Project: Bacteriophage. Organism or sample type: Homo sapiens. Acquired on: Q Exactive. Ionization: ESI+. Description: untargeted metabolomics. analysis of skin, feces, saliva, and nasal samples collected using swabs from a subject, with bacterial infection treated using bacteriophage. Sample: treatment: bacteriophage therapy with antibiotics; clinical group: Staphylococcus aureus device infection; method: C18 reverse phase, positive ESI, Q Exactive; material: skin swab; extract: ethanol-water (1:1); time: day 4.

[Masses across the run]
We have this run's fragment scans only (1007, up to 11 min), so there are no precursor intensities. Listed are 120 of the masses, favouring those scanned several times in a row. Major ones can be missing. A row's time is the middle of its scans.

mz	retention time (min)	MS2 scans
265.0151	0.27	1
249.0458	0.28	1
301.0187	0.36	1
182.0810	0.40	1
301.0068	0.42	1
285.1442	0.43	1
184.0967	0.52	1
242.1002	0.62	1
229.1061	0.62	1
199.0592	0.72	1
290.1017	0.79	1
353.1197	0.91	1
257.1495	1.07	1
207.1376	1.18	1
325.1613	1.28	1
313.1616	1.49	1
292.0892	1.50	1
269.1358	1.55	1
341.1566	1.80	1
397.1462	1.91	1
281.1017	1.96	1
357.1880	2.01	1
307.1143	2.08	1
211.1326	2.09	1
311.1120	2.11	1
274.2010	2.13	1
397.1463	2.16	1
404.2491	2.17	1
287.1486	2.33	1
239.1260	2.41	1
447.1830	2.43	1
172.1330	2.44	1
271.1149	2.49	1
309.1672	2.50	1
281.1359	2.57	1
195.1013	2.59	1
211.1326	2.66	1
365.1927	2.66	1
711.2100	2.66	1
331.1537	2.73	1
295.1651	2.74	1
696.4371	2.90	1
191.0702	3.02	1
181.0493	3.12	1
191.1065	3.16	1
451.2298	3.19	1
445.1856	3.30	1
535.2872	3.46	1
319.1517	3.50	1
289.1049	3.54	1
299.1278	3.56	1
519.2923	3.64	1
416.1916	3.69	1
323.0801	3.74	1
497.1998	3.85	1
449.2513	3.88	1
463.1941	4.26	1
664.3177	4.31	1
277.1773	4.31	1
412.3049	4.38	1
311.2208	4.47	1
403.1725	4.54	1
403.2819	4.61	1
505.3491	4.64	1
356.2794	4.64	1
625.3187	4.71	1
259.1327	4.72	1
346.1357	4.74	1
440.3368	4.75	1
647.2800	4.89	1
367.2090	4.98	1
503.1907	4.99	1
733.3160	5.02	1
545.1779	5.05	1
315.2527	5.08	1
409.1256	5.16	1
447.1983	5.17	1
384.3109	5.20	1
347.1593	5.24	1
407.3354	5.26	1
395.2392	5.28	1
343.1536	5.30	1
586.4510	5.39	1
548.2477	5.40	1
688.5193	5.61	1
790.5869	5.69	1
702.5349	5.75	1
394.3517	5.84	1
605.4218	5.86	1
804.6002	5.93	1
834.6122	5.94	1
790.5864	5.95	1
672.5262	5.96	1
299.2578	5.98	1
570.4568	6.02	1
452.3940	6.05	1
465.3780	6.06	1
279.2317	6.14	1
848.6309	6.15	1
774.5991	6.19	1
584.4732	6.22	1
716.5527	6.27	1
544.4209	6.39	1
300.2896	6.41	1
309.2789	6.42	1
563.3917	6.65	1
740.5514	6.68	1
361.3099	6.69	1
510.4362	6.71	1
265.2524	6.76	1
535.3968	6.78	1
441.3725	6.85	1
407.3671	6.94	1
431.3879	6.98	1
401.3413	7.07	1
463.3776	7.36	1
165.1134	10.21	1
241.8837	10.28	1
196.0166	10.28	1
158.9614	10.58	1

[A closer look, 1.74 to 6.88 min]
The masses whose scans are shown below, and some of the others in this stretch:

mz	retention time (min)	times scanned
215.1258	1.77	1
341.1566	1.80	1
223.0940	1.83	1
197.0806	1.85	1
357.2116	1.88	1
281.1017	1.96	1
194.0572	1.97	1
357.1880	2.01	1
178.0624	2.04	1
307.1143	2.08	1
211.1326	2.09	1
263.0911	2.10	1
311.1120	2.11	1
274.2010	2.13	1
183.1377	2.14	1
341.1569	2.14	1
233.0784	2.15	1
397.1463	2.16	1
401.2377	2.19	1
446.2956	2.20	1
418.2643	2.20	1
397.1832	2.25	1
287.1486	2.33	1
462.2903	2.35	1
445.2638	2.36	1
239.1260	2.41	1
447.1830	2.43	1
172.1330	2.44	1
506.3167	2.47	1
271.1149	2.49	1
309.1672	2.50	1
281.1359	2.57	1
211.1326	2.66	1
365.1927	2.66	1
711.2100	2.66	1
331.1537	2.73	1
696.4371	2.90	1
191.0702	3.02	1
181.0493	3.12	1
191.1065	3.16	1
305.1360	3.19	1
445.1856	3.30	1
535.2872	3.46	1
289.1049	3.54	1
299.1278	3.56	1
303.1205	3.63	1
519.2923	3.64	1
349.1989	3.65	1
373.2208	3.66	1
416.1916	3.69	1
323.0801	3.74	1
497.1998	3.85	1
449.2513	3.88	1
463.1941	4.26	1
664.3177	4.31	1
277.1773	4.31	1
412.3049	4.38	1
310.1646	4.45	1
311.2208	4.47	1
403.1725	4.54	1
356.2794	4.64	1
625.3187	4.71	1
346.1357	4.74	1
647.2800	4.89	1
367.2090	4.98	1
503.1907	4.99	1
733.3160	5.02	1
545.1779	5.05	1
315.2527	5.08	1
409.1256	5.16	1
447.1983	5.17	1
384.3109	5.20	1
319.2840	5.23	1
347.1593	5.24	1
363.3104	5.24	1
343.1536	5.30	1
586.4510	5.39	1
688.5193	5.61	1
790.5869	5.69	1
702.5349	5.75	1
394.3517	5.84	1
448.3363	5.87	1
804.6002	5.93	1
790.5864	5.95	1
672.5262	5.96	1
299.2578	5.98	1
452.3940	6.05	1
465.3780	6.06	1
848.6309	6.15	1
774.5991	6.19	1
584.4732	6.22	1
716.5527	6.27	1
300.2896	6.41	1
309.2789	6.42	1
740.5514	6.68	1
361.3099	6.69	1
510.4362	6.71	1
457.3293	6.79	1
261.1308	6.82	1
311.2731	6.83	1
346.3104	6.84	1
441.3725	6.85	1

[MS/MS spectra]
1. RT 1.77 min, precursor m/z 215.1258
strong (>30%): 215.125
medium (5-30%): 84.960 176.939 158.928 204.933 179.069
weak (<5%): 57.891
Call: Reads as inorganic or metal-containing ion.

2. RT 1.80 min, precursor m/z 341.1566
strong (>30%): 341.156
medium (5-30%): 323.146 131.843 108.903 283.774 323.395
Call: Tentative composition C15H26NaO7+. A better scan would help confirm this.

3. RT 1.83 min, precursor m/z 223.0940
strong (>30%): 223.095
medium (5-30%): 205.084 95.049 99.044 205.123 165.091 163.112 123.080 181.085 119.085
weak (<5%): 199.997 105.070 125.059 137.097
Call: Tentative composition C10H16NaO4+.
Fragment ions: 223.095 C10H16NaO4+ (precursor) | 205.084 C10H14NaO3+ | 181.085 C10H13O3+ | 165.091 C10H13O2+ | 137.097 C9H13O+ | 125.059 C7H9O2+ | 123.080 C8H11O+ | 119.085 C9H11+ | 105.070 C8H9+ | 99.044 C5H7O2+ | 95.049 C6H7O+

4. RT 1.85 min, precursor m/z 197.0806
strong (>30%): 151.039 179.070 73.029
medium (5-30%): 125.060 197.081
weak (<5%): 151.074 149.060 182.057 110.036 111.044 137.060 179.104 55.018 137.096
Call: [M+H]+ of C10H12O4; best candidate, uncertain: beta-Hydroxypropiovanillone, COc1cc(C(=O)CCO)ccc1O. Class: Organooxygen compounds.
Possible structures for C10H12O4 [M+H]+ (probability): 57% beta-Hydroxypropiovanillone, COc1cc(C(=O)CCO)ccc1O | 3% 3-hydroxy-1-(3-hydroxy-4-methoxyphenyl)propan-1-one, COc1ccc(C(=O)CCO)cc1O | 40% other
Fragment ions: 197.081 C10H13O4+ (precursor) | 179.070 C10H11O3+ | 151.039 C8H7O3+ | 125.060 C7H9O2+ | 73.029 C3H5O2+

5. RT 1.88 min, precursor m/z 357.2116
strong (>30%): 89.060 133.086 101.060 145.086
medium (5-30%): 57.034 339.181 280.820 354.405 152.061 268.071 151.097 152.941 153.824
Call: Ion C15H33O9+, likely [M+H]+ of C15H32O9; structure open.
Possible structures for C15H32O9 [M+H]+ (probability): 16% 1,3-bis[2-[2-(2-hydroxyethoxy)ethoxy]ethoxy]propan-2-ol, OCCOCCOCCOCC(O)COCCOCCOCCO | 84% other
Fragment ions: 151.097 C6H15O4+ | 145.086 C7H13O3+ | 133.086 C6H13O3+ | 101.060 C5H9O2+ | 89.060 C4H9O2+ | 57.034 C3H5O+

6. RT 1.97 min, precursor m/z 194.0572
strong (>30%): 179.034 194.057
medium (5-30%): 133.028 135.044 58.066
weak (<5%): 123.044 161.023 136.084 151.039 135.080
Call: Probably not a sample metabolite as such: calcium adduct ion, CaC4H14N2O4+.

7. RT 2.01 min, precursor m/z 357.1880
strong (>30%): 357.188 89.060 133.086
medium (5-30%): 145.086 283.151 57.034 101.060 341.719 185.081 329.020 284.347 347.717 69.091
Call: Tentative composition C16H30NaO7+. A better scan would help confirm this.
Fragment ions: 357.188 C16H30NaO7+ (precursor) | 283.151 C13H24NaO5+ | 185.081 C9H13O4+ | 145.086 C7H13O3+ | 133.086 C6H13O3+ | 101.060 C5H9O2+ | 89.060 C4H9O2+ | 57.034 C3H5O+

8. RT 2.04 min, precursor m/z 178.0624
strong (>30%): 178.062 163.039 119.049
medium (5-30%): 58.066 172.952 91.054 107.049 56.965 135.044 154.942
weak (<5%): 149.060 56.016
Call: Probably not a sample metabolite as such: calcium adduct ion, CaC4H14N2O3+.

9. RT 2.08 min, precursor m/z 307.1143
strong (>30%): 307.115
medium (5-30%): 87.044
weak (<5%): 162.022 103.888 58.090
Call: Ion C14H20NaO6+, likely [M+Na]+ of C14H20O6; structure open. A better scan would help confirm this.
Fragment ions: 307.115 C14H20NaO6+ (precursor) | 87.044 C4H7O2+

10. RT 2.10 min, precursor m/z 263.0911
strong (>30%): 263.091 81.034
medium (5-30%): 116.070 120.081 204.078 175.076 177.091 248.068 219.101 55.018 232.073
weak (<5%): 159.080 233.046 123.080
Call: Precursor loses CO2 to 219.101, C3H2O3 to 177.091. Fragments with one fitting formula: 159.080 C11H11O+, 120.081 C8H10N+, 116.070 C5H10NO2+, 81.034 C5H5O+. Possible markers: 120.081 (phenylalanine immonium).

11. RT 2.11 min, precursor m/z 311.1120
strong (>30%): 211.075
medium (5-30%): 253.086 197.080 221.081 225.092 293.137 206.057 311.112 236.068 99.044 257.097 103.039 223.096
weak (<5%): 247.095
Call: Tentative composition C15H19O7+.
Fragment ions: 311.112 C15H19O7+ (precursor) | 223.096 C12H15O4+ | 221.081 C12H13O4+ | 211.075 C14H11O2+ | 197.080 C10H13O4+ | 103.039 C4H7O3+ | 99.044 C5H7O2+

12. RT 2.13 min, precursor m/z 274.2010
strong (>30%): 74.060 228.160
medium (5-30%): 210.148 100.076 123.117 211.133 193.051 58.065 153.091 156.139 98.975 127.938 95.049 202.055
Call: Precursor loses C2H6O to 228.160. Ranked ion formulas (unconfirmed): C14H28NO4+ 0.57. If C14H28NO4+: fragments: 228.160 C12H22NO3+, 211.133 C12H19O3+, 210.148 C12H20NO2+, 156.139 C9H18NO+, 123.117 C9H15+, 100.076 C5H10NO+, 95.049 C6H7O+, 74.060 C3H8NO+, 58.065 C3H8N+.

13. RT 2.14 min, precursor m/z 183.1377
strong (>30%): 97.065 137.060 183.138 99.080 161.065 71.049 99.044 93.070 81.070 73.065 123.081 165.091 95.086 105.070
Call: Ion C11H19O2+, likely [M+H]+ of C11H18O2; structure open.
Fragment ions: 183.138 C11H19O2+ (precursor) | 123.081 C8H11O+ | 105.070 C8H9+ | 99.080 C6H11O+ | 99.044 C5H7O2+ | 97.065 C6H9O+ | 95.086 C7H11+ | 93.070 C7H9+ | 81.070 C6H9+ | 73.065 C4H9O+ | 71.049 C4H7O+

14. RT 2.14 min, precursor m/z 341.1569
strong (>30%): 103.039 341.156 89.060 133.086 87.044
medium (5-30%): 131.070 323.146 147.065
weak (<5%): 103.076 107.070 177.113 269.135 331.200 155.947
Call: Tentative composition C15H26NaO7+. This ion alone may not settle the call.
Fragment ions: 341.156 C15H26NaO7+ (precursor) | 323.146 C15H24NaO6+ | 177.113 C8H17O4+ | 147.065 C6H11O4+ | 133.086 C6H13O3+ | 131.070 C6H11O3+ | 107.070 C4H11O3+ | 103.076 C5H11O2+ | 103.039 C4H7O3+ | 89.060 C4H9O2+ | 87.044 C4H7O2+

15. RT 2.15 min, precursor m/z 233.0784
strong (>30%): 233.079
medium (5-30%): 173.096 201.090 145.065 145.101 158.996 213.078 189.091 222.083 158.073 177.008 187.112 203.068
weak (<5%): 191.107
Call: Tentative composition C11H14NaO4+. A better scan would help confirm this.

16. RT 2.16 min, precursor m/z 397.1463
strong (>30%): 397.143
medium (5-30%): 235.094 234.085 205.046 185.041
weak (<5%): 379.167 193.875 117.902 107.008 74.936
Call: Precursor loses C6H10O5 to 235.094.

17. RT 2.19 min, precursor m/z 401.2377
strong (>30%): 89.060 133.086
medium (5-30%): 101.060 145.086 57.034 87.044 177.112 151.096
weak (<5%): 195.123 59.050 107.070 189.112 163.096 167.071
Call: Ion C17H37O10+, likely [M+H]+ of C17H36O10; structure open.
Possible structures for C17H36O10 [M+H]+ (probability): 8% OCCOCCOCCOCCOCC(O)COCCOCCOCCO (in silico) | 3% OCCOCCOCCOCCOCC(CO)OCCOCCOCCO (in silico) | 89% other
Fragment ions: 195.123 C8H19O5+ | 177.112 C8H17O4+ | 151.096 C6H15O4+ | 145.086 C7H13O3+ | 133.086 C6H13O3+ | 101.060 C5H9O2+ | 89.060 C4H9O2+ | 87.044 C4H7O2+ | 57.034 C3H5O+

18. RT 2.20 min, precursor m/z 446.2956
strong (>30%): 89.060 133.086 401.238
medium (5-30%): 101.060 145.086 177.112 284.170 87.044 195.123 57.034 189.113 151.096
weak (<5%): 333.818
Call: Ion C19H44NO10+, likely [M+NH4]+ of C19H40O10; structure open.
Fragment ions: 401.238 C17H37O10+ | 284.170 C11H26NO7+ | 195.123 C8H19O5+ | 189.113 C9H17O4+ | 177.112 C8H17O4+ | 151.096 C6H15O4+ | 145.086 C7H13O3+ | 133.086 C6H13O3+ | 101.060 C5H9O2+ | 89.060 C4H9O2+ | 87.044 C4H7O2+ | 57.034 C3H5O+

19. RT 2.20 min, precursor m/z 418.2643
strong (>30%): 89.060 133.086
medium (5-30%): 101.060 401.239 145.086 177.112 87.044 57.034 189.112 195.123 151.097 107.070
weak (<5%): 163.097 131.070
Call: Elutes with scan 17, and together they fit one molecule, C17H36O10, as [M+H]+ there and [M+NH4]+ here. The ion is then C17H40NO10+.
Possible structures for C17H36O10 [M+NH4]+ (probability): 8% OCCOCCOCCOCCOCCOCC(O)COCCOCCO (in silico) | 7% OCCOCCOCCOCCOCC(O)COCCOCCOCCO (in silico) | 85% other
Fragment ions: 401.239 C17H37O10+ | 195.123 C8H19O5+ | 189.112 C9H17O4+ | 177.112 C8H17O4+ | 163.097 C7H15O4+ | 151.097 C6H15O4+ | 145.086 C7H13O3+ | 133.086 C6H13O3+ | 131.070 C6H11O3+ | 107.070 C4H11O3+ | 101.060 C5H9O2+ | 89.060 C4H9O2+ | 87.044 C4H7O2+ | 57.034 C3H5O+

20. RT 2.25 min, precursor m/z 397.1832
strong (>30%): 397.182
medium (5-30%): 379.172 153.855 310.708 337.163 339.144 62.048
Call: Tentative composition C18H30NaO8+. A better scan would help confirm this.

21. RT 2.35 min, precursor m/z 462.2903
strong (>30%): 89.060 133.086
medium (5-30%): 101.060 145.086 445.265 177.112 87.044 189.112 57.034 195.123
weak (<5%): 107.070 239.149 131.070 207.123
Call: Level 3: related to the [M+NH4]+ ion of undecaethylene glycol, OCCOCCOCCOCCOCCOCCOCCOCCOCCOCCOCCO, with -C3H6O (-58.0419 Da). Likely C19H40O11, observed as [M+NH4]+. Treat the relationship as a lead only.
Fragment ions: 445.265 C19H41O11+ | 177.112 C8H17O4+ | 133.086 C6H13O3+ | 131.070 C6H11O3+ | 89.060 C4H9O2+ | 87.044 C4H7O2+

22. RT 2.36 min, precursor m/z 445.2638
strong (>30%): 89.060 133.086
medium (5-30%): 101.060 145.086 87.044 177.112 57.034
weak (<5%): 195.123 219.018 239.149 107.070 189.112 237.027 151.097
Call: Elutes with scan 21, and the two masses fit one molecule, C19H40O11, as [M+NH4]+ there and [M+H]+ here. The ion is then C19H41O11+.
Fragment ions: 177.112 C8H17O4+ | 145.086 C7H13O3+ | 133.086 C6H13O3+ | 101.060 C5H9O2+ | 89.060 C4H9O2+ | 87.044 C4H7O2+ | 57.034 C3H5O+

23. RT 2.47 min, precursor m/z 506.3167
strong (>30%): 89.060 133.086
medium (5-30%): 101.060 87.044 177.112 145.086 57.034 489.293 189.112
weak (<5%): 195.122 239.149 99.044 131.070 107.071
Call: Ion C21H48NO12+, likely [M+NH4]+ of C21H44O12; structure open.
Possible structures for C21H44O12 [M+NH4]+ (probability): 6% OCCOCCOCCOCCOCCOCC(O)COCCOCCOCCOCCO (in silico) | 6% OCCOCCOCCOCCOCCOCCOCC(O)COCCOCCOCCO (in silico) | 88% other
Fragment ions: 189.112 C9H17O4+ | 177.112 C8H17O4+ | 145.086 C7H13O3+ | 133.086 C6H13O3+ | 101.060 C5H9O2+ | 89.060 C4H9O2+ | 87.044 C4H7O2+ | 57.034 C3H5O+

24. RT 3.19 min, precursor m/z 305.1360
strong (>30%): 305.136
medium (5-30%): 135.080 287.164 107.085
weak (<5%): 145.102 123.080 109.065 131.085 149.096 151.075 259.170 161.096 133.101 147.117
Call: Ion C15H22NaO5+, likely [M+Na]+ of C15H22O5; structure open.
Possible structures for C15H22O5 [M+Na]+ (probability): 8% artemisinin, CC1CCC2C(C)C(=O)OC3OC4(C)CCC1C32OO4 | 3% Scirpentriol, CC1=CC2OC3C(O)C(O)C(C)(C2(CO)CC1)C31CO1 | 3% CC(C=CC1(O)C2(C)COC1(C)CC(O)C2)=CC(=O)O | 86% other
Fragment ions: 305.136 C15H22NaO5+ (precursor) | 161.096 C11H13O+ | 151.075 C9H11O2+ | 149.096 C10H13O+ | 147.117 C11H15+ | 145.102 C11H13+ | 135.080 C9H11O+ | 133.101 C10H13+ | 131.085 C10H11+ | 123.080 C8H11O+ | 109.065 C7H9O+ | 107.085 C8H11+

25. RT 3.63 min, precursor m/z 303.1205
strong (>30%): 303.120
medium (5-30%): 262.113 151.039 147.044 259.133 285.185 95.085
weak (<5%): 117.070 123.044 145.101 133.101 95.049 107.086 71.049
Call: Ion C15H20NaO5+, likely [M+Na]+ of C15H20O5; structure open. A better scan would help confirm this.
Possible structures for C15H20O5 [M+Na]+ (probability): 18% Phaseic acid, CC(C=CC1(O)C2(C)COC1(C)CC(=O)C2)=CC(=O)O | 5% CC1=C2CC3OC3(C)CCC3OC3(C)CC2(O)OC1=O | 3% CCOC(=O)CC1CC2(O)CC(=O)OC23CC=CCC13 | 74% other
Fragment ions: 303.120 C15H20NaO5+ (precursor) | 151.039 C8H7O3+ | 147.044 C9H7O2+ | 145.101 C11H13+ | 133.101 C10H13+ | 123.044 C7H7O2+ | 117.070 C9H9+ | 107.086 C8H11+ | 95.085 C7H11+ | 95.049 C6H7O+ | 71.049 C4H7O+

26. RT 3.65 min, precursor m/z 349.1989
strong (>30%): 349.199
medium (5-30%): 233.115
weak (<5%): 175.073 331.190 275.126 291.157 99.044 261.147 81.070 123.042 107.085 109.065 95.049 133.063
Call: Ion C18H30NaO5+, likely [M+Na]+ of C18H30O5; structure open. This ion alone may not settle the call.
Fragment ions: 349.199 C18H30NaO5+ (precursor) | 291.157 C15H24NaO4+ | 275.126 C14H20NaO4+ | 261.147 C14H22NaO3+ | 233.115 C12H18NaO3+ | 175.073 C9H12NaO2+ | 133.063 C7H10NaO+ | 123.042 C5H8NaO2+ | 109.065 C7H9O+ | 107.085 C8H11+ | 99.044 C5H7O2+ | 95.049 C6H7O+ | 81.070 C6H9+

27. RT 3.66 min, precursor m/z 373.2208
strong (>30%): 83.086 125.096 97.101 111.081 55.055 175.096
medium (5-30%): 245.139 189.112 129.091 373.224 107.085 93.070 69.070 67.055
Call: Tentative composition C19H33O7+.
Fragment ions: 373.224 C19H33O7+ (precursor) | 245.139 C12H21O5+ | 189.112 C9H17O4+ | 175.096 C8H15O4+ | 129.091 C7H13O2+ | 125.096 C8H13O+ | 111.081 C7H11O+ | 107.085 C8H11+ | 97.101 C7H13+ | 93.070 C7H9+ | 83.086 C6H11+ | 69.070 C5H9+ | 67.055 C5H7+ | 55.055 C4H7+

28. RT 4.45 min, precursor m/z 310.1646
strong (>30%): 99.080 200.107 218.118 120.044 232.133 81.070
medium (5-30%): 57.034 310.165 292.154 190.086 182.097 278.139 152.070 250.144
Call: Composition C16H24NO5+; not identified further.
Fragment ions: 310.165 C16H24NO5+ (precursor) | 292.154 C16H22NO4+ | 278.139 C15H20NO4+ | 250.144 C14H20NO3+ | 232.133 C14H18NO2+ | 218.118 C13H16NO2+ | 200.107 C13H14NO+ | 190.086 C11H12NO2+ | 182.097 C13H12N+ | 152.070 C8H10NO2+ | 120.044 C7H6NO+ | 99.080 C6H11O+ | 81.070 C6H9+ | 57.034 C3H5O+

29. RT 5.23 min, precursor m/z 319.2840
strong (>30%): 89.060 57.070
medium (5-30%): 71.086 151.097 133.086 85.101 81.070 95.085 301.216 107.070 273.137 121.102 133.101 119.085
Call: [M+H]+ of C18H38O4; probably Triethylene Glycol Monododecyl Ether, CCCCCCCCCCCCOCCOCCOCCO or a near isomer. Class: Organooxygen compounds.
Fragment ions: 151.097 C6H15O4+ | 133.101 C10H13+ | 121.102 C9H13+ | 119.085 C9H11+ | 107.070 C4H11O3+ | 95.085 C7H11+ | 85.101 C6H13+ | 81.070 C6H9+ | 71.086 C5H11+ | 57.070 C4H9+

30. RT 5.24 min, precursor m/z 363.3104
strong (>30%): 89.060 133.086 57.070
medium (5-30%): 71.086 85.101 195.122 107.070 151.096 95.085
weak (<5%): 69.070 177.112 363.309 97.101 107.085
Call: [M+H]+ of C20H42O5; a weak lead is 3,6,9,12-Tetraoxatetracosan-1-ol, CCCCCCCCCCCCOCCOCCOCCOCCO or something close to it. Class: Organooxygen compounds.
Fragment ions: 363.309 C20H43O5+ (precursor) | 195.122 C8H19O5+ | 151.096 C6H15O4+ | 107.070 C4H11O3+ | 95.085 C7H11+ | 85.101 C6H13+ | 71.086 C5H11+ | 69.070 C5H9+ | 57.070 C4H9+

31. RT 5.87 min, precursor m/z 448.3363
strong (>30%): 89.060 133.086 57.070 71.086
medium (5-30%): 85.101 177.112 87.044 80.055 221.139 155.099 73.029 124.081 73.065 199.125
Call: Fragments with one fitting formula: 133.086 C6H13O3+, 89.060 C4H9O2+, 87.044 C4H7O2+, 85.101 C6H13+, 73.065 C4H9O+, 73.029 C3H5O2+, 71.086 C5H11+. Possible markers: 133.086 (polyethylene glycol unit), 89.060 (polyethylene glycol unit).

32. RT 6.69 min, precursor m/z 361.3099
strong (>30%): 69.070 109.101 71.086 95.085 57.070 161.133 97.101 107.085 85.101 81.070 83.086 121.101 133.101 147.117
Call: Tentative composition C24H41O2+.
Fragment ions: 161.133 C12H17+ | 147.117 C11H15+ | 133.101 C10H13+ | 121.101 C9H13+ | 109.101 C8H13+ | 107.085 C8H11+ | 97.101 C7H13+ | 95.085 C7H11+ | 85.101 C6H13+ | 83.086 C6H11+ | 81.070 C6H9+ | 71.086 C5H11+ | 69.070 C5H9+ | 57.070 C4H9+

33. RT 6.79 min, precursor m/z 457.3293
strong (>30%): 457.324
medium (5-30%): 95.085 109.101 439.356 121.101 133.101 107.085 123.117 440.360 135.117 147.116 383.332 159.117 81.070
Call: Fragments with one fitting formula: 159.117 C12H15+, 147.116 C11H15+, 135.117 C10H15+, 133.101 C10H13+, 123.117 C9H15+, 121.101 C9H13+, 109.101 C8H13+, 107.085 C8H11+, 95.085 C7H11+, 81.070 C6H9+.

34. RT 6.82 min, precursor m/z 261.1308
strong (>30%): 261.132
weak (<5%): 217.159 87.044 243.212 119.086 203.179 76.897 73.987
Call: Tentative composition C10H22NaO6+. This ion alone may not settle the call.

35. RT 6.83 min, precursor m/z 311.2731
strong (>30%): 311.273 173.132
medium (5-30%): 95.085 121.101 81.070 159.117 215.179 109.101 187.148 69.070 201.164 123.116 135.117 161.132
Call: Ranked ion formulas (unconfirmed): C23H35+ 0.89. If C23H35+: peaks explained: 215.179 C16H23+, 201.164 C15H21+, 187.148 C14H19+, 173.132 C13H17+, 161.132 C12H17+, 159.117 C12H15+, 135.117 C10H15+, 123.116 C9H15+, 121.101 C9H13+, 109.101 C8H13+, 95.085 C7H11+, 81.070 C6H9+, 69.070 C5H9+.

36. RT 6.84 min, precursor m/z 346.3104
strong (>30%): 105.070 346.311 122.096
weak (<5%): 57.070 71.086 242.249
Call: Ion C23H40NO+, likely [M+H]+ of C23H39NO; structure open. Class: Fatty Acyls.
Possible structures for C23H39NO [M+H]+ (probability): 5% N-(2-phenylethyl)pentadecanamide, CCCCCCCCCCCCCCC(=O)NCCc1ccccc1 | 95% other
Fragment ions: 346.311 C23H40NO+ (precursor) | 122.096 C8H12N+ | 105.070 C8H9+ | 71.086 C5H11+ | 57.070 C4H9+

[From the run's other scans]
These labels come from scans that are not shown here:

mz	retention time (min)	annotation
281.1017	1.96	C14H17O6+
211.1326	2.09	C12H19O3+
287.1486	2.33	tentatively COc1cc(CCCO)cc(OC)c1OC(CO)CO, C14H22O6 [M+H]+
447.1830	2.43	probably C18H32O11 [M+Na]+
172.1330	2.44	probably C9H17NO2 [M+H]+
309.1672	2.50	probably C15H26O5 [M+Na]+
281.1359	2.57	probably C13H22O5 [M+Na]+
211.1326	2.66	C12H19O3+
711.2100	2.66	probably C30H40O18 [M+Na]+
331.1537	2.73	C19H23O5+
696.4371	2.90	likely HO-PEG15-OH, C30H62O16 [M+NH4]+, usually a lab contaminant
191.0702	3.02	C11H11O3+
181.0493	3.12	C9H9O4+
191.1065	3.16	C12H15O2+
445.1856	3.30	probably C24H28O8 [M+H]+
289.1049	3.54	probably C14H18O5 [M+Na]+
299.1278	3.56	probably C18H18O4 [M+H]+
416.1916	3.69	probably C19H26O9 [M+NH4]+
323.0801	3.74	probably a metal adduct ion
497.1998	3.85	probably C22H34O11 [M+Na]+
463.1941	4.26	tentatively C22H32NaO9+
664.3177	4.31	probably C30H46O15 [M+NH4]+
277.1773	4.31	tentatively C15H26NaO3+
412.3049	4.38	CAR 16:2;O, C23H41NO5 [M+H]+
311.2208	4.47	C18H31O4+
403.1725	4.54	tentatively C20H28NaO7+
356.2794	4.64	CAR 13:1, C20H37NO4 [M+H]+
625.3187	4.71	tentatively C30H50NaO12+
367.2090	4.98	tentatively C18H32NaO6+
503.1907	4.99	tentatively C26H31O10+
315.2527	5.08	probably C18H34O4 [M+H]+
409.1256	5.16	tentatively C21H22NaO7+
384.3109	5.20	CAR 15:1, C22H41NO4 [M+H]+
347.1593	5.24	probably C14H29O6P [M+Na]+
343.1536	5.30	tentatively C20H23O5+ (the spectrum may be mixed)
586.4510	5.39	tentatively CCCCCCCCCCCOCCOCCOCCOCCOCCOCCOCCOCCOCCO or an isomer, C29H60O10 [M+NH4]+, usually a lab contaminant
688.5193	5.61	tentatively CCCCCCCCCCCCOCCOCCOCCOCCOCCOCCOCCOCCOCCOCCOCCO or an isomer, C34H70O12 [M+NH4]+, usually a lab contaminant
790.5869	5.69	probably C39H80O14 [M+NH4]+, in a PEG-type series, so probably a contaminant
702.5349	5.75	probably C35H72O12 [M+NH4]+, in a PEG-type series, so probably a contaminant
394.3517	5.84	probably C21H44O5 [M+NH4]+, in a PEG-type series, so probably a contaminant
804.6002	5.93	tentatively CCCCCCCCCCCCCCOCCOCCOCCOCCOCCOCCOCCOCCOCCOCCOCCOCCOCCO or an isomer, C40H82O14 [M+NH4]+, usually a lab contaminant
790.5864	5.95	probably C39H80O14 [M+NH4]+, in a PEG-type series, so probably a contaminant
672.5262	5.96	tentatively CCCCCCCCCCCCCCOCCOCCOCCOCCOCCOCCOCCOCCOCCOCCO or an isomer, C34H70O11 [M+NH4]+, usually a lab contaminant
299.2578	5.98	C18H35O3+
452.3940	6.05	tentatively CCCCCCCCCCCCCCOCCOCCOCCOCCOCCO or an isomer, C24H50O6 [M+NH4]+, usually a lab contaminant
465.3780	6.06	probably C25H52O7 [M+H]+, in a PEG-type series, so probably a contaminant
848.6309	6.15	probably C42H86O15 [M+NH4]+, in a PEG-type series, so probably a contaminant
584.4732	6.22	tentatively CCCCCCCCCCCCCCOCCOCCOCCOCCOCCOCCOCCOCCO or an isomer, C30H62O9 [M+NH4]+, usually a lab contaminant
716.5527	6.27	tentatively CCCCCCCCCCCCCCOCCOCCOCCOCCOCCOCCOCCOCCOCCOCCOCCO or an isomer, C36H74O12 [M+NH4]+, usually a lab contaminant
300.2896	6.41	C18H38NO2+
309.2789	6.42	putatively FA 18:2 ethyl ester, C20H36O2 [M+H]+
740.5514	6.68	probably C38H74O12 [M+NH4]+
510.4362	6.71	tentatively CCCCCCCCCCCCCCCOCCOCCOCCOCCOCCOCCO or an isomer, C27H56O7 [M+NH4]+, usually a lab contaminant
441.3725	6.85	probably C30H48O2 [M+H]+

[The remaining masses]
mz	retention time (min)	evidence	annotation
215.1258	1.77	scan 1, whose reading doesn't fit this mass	unlabelled
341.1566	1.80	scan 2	tentatively C15H26NaO7+
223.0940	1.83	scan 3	tentatively C10H16NaO4+
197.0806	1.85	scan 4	tentatively beta-Hydroxypropiovanillone, C10H12O4 [M+H]+
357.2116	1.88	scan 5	probably C15H32O9 [M+H]+
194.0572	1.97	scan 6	probably a calcium adduct ion
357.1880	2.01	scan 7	tentatively C16H30NaO7+
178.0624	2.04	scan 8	probably a calcium adduct ion
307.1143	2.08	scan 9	probably C14H20O6 [M+Na]+
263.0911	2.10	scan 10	unlabelled
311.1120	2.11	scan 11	tentatively C15H19O7+
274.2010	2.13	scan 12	unlabelled
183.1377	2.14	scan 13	probably C11H18O2 [M+H]+
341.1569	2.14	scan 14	tentatively C15H26NaO7+
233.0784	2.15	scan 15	tentatively C11H14NaO4+
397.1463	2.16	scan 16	unlabelled
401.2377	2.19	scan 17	probably C17H36O10 [M+H]+
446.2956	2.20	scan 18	probably C19H40O10 [M+NH4]+
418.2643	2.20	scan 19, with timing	probably [M+NH4]+ of the molecule that gives 401.2377 (C17H36O10)
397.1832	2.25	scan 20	tentatively C18H30NaO8+
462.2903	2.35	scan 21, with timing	probably [M+NH4]+ of the molecule that gives 445.2638 (C19H40O11)
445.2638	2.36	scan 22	probably C19H40O11 [M+H]+
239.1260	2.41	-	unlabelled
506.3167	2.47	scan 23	probably C21H44O12 [M+NH4]+
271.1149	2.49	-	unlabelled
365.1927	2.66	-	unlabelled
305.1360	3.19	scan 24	probably C15H22O5 [M+Na]+
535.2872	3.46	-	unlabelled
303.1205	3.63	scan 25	probably C15H20O5 [M+Na]+
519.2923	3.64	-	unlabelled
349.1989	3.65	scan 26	probably C18H30O5 [M+Na]+
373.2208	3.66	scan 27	tentatively C19H33O7+
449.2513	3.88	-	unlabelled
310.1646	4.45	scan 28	C16H24NO5+
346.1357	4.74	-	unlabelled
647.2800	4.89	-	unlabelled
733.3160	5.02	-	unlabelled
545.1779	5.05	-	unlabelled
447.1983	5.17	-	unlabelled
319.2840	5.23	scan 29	likely Triethylene Glycol Monododecyl Ether or an isomer, C18H38O4 [M+H]+, usually a lab contaminant
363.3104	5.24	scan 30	tentatively 3,6,9,12-Tetraoxatetracosan-1-ol or an isomer, C20H42O5 [M+H]+, usually a lab contaminant
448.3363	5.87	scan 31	unlabelled
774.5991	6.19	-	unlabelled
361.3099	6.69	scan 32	tentatively C24H41O2+
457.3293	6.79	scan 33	unlabelled
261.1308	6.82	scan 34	tentatively C10H22NaO6+
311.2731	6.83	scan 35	unlabelled
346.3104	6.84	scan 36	probably C23H39NO [M+H]+

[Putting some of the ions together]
- At 2.19 min, 2 masses probably come from one molecule, C17H36O10: 401.2377 [M+H]+ and 418.2643 [M+NH4]+.
- At 2.36 min, 2 masses probably come from one molecule, C19H40O11: 445.2638 [M+H]+ and 462.2903 [M+NH4]+.